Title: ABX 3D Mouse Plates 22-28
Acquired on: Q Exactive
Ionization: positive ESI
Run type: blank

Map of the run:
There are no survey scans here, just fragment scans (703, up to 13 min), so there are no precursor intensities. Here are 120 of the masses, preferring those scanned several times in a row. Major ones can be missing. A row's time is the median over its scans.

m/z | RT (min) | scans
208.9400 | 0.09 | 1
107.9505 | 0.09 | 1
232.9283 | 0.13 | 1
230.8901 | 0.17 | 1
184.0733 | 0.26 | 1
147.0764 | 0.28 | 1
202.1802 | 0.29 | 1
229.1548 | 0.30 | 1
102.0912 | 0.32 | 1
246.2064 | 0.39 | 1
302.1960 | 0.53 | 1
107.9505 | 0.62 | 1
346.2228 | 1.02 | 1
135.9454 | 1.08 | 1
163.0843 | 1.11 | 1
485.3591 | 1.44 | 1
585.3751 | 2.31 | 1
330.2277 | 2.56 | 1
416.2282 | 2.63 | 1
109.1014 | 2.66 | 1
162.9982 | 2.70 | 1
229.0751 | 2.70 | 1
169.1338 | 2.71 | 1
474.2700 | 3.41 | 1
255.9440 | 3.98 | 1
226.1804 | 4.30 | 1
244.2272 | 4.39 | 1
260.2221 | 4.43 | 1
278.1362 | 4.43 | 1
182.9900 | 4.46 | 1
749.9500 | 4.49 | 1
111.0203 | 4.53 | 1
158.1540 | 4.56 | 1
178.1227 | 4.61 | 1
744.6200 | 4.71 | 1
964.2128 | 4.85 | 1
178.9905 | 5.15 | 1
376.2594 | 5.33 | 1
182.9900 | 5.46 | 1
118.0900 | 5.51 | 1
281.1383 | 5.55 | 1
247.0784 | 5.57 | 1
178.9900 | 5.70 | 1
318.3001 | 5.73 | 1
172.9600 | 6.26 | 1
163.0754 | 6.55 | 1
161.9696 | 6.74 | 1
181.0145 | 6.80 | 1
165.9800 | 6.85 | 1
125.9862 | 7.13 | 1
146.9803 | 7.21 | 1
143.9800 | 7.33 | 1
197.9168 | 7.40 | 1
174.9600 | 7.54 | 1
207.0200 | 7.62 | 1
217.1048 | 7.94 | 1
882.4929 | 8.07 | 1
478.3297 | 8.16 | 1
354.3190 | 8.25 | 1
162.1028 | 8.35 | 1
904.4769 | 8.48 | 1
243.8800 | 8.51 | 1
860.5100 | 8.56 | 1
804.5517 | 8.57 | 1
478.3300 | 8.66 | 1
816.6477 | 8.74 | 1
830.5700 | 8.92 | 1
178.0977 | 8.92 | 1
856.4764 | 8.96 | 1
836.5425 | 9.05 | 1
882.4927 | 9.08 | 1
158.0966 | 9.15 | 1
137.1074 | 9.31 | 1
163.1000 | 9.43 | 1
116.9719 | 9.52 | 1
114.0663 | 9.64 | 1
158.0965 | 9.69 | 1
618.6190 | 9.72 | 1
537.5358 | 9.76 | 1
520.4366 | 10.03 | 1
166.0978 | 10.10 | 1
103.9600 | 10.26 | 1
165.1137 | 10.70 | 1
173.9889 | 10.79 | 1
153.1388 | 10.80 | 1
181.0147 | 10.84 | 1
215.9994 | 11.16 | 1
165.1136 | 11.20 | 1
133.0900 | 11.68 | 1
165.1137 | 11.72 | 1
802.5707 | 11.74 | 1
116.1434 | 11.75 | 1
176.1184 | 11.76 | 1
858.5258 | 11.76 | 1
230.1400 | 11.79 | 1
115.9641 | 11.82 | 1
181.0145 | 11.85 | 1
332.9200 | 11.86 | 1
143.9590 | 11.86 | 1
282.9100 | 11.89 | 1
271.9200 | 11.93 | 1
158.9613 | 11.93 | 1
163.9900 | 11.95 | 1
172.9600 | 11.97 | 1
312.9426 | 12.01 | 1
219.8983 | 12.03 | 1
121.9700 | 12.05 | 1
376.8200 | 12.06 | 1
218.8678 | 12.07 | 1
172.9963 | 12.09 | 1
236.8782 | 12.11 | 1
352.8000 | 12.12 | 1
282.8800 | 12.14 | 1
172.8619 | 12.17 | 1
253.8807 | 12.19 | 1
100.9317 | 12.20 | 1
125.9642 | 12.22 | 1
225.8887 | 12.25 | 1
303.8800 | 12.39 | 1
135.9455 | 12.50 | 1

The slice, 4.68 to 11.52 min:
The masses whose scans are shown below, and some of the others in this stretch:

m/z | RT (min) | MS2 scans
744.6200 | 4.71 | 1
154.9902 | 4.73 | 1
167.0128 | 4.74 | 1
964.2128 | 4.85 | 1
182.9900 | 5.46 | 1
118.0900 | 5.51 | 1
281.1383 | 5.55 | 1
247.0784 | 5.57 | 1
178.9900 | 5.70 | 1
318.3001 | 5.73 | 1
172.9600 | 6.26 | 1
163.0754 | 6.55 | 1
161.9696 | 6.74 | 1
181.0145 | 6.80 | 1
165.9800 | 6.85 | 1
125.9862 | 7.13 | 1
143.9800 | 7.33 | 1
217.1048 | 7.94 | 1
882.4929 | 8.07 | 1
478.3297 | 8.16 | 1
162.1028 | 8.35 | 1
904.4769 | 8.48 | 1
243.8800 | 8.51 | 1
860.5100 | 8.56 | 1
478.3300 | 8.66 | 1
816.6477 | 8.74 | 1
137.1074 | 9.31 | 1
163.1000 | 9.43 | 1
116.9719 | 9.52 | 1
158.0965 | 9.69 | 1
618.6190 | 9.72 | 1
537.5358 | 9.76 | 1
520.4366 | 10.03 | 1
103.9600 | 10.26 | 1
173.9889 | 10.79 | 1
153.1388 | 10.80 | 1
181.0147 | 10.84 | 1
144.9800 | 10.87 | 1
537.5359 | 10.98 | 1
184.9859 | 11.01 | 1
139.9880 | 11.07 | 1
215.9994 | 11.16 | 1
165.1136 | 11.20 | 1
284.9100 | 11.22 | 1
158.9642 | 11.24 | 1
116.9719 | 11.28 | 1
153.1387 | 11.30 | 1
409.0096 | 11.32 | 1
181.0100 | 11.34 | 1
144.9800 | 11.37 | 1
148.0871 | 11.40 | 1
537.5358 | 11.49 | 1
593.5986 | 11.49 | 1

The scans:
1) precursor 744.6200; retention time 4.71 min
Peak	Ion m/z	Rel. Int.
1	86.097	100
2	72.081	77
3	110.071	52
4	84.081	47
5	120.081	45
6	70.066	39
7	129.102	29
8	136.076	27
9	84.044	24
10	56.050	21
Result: Fragments with one fitting formula: 136.076 C8H10NO+, 129.102 C6H13N2O+, 120.081 C8H10N+, 110.071 C5H8N3+, 86.097 C5H12N+, 84.081 C5H10N+, 84.044 C4H6NO+, 72.081 C4H10N+, 70.066 C4H8N+, 56.050 C3H6N+. Often a marker: 136.076 (tyrosine immonium), 120.081 (phenylalanine immonium), 110.071 (histidine immonium); isomers are possible. No confident formula. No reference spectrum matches.

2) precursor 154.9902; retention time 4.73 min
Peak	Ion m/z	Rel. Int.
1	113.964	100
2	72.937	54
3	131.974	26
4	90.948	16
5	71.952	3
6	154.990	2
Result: Reads as inorganic or metal-containing ion. (p = 0.80)

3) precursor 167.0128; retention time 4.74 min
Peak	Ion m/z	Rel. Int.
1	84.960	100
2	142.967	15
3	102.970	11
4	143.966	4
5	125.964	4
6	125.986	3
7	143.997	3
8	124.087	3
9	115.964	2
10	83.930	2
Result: Reads as inorganic or metal-containing ion. (p = 0.80)

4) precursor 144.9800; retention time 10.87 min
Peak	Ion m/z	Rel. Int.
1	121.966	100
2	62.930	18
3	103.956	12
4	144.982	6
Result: Reads as inorganic or metal-containing ion. This scan alone may not settle the call. (p = 0.78)

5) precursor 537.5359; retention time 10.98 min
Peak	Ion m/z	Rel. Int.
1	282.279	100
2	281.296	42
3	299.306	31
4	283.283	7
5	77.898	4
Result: [M+H]+ of C34H68N2O2; a weak lead is N-[2-(hexadecanoylamino)ethyl]hexadecanamide, CCCCCCCCCCCCCCCC(=O)NCCNC(=O)CCCCCCCCCCCCCCC or something close to it. (p = 0.68).
Assigned peaks: 281.296 C18H37N2+; 282.279 C18H36NO+; 299.306 C18H39N2O+

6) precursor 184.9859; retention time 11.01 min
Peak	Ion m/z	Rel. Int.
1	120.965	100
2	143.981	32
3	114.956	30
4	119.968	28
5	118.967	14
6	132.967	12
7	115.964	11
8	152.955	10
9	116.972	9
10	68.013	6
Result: Reads as inorganic or metal-containing ion. (p = 0.80)

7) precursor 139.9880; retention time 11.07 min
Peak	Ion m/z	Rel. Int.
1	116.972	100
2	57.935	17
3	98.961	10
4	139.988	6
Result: Reads as inorganic or metal-containing ion. (p = 0.80)

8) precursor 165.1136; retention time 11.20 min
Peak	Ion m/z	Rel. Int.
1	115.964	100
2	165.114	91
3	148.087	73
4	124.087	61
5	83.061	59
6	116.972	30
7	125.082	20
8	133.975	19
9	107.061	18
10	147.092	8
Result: Tentative composition C8H13N4+. (p = 0.88).
Assigned peaks: 83.061 C4H7N2+ loss of C4H6N2; 107.061 C6H7N2+ loss of C2H6N2; 124.087 C6H10N3+ loss of C2H3N; 125.082 C5H9N4+ loss of C3H4; 148.087 C8H10N3+ loss of NH3; 165.114 C8H13N4+ (precursor)

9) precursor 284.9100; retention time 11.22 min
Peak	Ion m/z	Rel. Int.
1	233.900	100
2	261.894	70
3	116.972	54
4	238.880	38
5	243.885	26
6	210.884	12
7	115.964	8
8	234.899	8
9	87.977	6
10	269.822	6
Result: Reads as inorganic or metal-containing ion. (p = 0.80)

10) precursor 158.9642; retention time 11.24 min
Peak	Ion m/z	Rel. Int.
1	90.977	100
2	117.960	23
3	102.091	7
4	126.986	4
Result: Reads as salt cluster ion. (p = 0.80)

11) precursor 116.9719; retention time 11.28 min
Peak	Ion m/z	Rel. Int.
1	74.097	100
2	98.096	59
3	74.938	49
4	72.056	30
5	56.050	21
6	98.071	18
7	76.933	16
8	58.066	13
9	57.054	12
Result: No confident formula. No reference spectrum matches.

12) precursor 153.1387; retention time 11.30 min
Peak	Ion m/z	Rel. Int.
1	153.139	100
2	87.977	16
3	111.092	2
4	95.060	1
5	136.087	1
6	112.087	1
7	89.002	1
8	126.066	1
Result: Tentative composition C9H17N2+. This scan alone may not settle the call.

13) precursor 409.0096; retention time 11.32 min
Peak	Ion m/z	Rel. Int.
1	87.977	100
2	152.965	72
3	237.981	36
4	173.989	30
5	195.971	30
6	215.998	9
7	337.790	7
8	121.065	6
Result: Reads as inorganic or metal-containing ion. (p = 0.80)

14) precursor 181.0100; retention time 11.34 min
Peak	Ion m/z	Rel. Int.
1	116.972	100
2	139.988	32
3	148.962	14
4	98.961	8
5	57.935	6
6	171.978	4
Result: Reads as inorganic or metal-containing ion. (p = 0.80)

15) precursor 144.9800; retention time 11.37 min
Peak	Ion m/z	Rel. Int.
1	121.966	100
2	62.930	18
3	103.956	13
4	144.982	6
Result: Reads as inorganic or metal-containing ion. This scan alone may not settle the call. (p = 0.77)

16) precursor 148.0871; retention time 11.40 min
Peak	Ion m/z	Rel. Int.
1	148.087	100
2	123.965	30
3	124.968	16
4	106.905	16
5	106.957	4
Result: Ion formula C8H10N3+; adduct and structure open. This scan alone may not settle the call.

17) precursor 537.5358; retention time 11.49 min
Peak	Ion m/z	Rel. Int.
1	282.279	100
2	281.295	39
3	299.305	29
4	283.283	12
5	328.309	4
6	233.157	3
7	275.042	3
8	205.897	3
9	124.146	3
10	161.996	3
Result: [M+H]+ of C34H68N2O2; a weak lead is N-[2-(hexadecanoylamino)ethyl]hexadecanamide, CCCCCCCCCCCCCCCC(=O)NCCNC(=O)CCCCCCCCCCCCCCC or something close to it. (p = 0.68). Likely class: Fatty Acyls.
Assigned peaks: 281.295 C18H37N2+; 282.279 C18H36NO+

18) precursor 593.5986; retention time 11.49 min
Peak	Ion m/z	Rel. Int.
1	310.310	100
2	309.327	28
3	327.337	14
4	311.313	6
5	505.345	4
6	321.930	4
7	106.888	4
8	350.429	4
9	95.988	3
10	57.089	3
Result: [M+H]+ of C38H76N2O2; probably CCCCCCCCCCCCCCCCCC(=O)NCCNC(=O)CCCCCCCCCCCCCCCCC or a near isomer. (p = 0.75).
Assigned peaks: 309.327 C20H41N2+; 310.310 C20H40NO+; 327.337 C20H43N2O+

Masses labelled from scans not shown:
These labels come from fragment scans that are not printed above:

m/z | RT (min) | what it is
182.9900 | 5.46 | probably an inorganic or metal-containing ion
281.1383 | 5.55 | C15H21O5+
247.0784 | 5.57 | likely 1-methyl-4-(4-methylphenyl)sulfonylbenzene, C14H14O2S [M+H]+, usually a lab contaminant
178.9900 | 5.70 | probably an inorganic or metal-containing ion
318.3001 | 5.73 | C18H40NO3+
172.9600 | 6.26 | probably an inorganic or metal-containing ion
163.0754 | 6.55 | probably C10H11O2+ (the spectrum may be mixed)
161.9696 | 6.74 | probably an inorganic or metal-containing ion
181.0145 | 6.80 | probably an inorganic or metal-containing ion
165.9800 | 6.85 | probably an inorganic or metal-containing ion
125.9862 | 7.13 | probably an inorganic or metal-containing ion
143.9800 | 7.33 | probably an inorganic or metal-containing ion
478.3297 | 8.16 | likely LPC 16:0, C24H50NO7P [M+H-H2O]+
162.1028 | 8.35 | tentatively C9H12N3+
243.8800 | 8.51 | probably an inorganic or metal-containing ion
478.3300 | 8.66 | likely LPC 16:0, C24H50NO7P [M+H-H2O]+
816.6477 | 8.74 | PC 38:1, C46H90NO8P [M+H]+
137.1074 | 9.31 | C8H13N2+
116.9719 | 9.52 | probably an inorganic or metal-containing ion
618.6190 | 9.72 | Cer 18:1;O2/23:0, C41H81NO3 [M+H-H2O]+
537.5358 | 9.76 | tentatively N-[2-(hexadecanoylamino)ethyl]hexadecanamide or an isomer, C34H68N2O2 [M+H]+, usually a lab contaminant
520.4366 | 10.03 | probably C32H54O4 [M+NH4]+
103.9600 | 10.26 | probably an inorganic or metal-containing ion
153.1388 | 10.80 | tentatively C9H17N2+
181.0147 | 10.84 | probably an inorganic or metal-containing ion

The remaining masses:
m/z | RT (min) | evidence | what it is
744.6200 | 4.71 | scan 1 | not assigned
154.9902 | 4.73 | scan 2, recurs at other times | probably an inorganic or metal-containing ion (perhaps background, or a peak's tail)
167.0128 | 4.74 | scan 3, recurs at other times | probably an inorganic or metal-containing ion (perhaps background, or a peak's tail)
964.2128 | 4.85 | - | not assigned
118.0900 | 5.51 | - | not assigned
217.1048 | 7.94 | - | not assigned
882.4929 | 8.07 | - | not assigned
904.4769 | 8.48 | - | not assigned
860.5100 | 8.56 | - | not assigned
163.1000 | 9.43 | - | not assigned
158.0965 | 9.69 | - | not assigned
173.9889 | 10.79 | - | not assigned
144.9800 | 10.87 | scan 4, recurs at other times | probably an inorganic or metal-containing ion (perhaps background, or a peak's tail)
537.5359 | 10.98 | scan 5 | tentatively N-[2-(hexadecanoylamino)ethyl]hexadecanamide or an isomer, C34H68N2O2 [M+H]+, usually a lab contaminant
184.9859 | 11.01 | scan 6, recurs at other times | probably an inorganic or metal-containing ion (perhaps background, or a peak's tail)
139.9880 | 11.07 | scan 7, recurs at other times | probably an inorganic or metal-containing ion (perhaps background, or a peak's tail)
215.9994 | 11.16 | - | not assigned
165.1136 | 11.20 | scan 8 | tentatively C8H13N4+
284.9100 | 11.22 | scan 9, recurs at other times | probably an inorganic or metal-containing ion (perhaps background, or a peak's tail)
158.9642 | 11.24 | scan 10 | probably a salt cluster ion
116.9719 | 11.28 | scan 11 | not assigned
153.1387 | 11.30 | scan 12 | tentatively C9H17N2+
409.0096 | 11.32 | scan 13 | probably an inorganic or metal-containing ion
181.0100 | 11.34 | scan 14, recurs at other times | probably an inorganic or metal-containing ion (perhaps background, or a peak's tail)
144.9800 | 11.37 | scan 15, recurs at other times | probably an inorganic or metal-containing ion (perhaps background, or a peak's tail)
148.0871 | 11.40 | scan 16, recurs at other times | probably C8H10N3+ (perhaps background, or a peak's tail)
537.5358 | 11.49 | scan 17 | tentatively N-[2-(hexadecanoylamino)ethyl]hexadecanamide or an isomer, C34H68N2O2 [M+H]+, usually a lab contaminant
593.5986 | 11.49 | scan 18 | likely CCCCCCCCCCCCCCCCCC(=O)NCCNC(=O)CCCCCCCCCCCCCCCCC or an isomer, C38H76N2O2 [M+H]+, usually a lab contaminant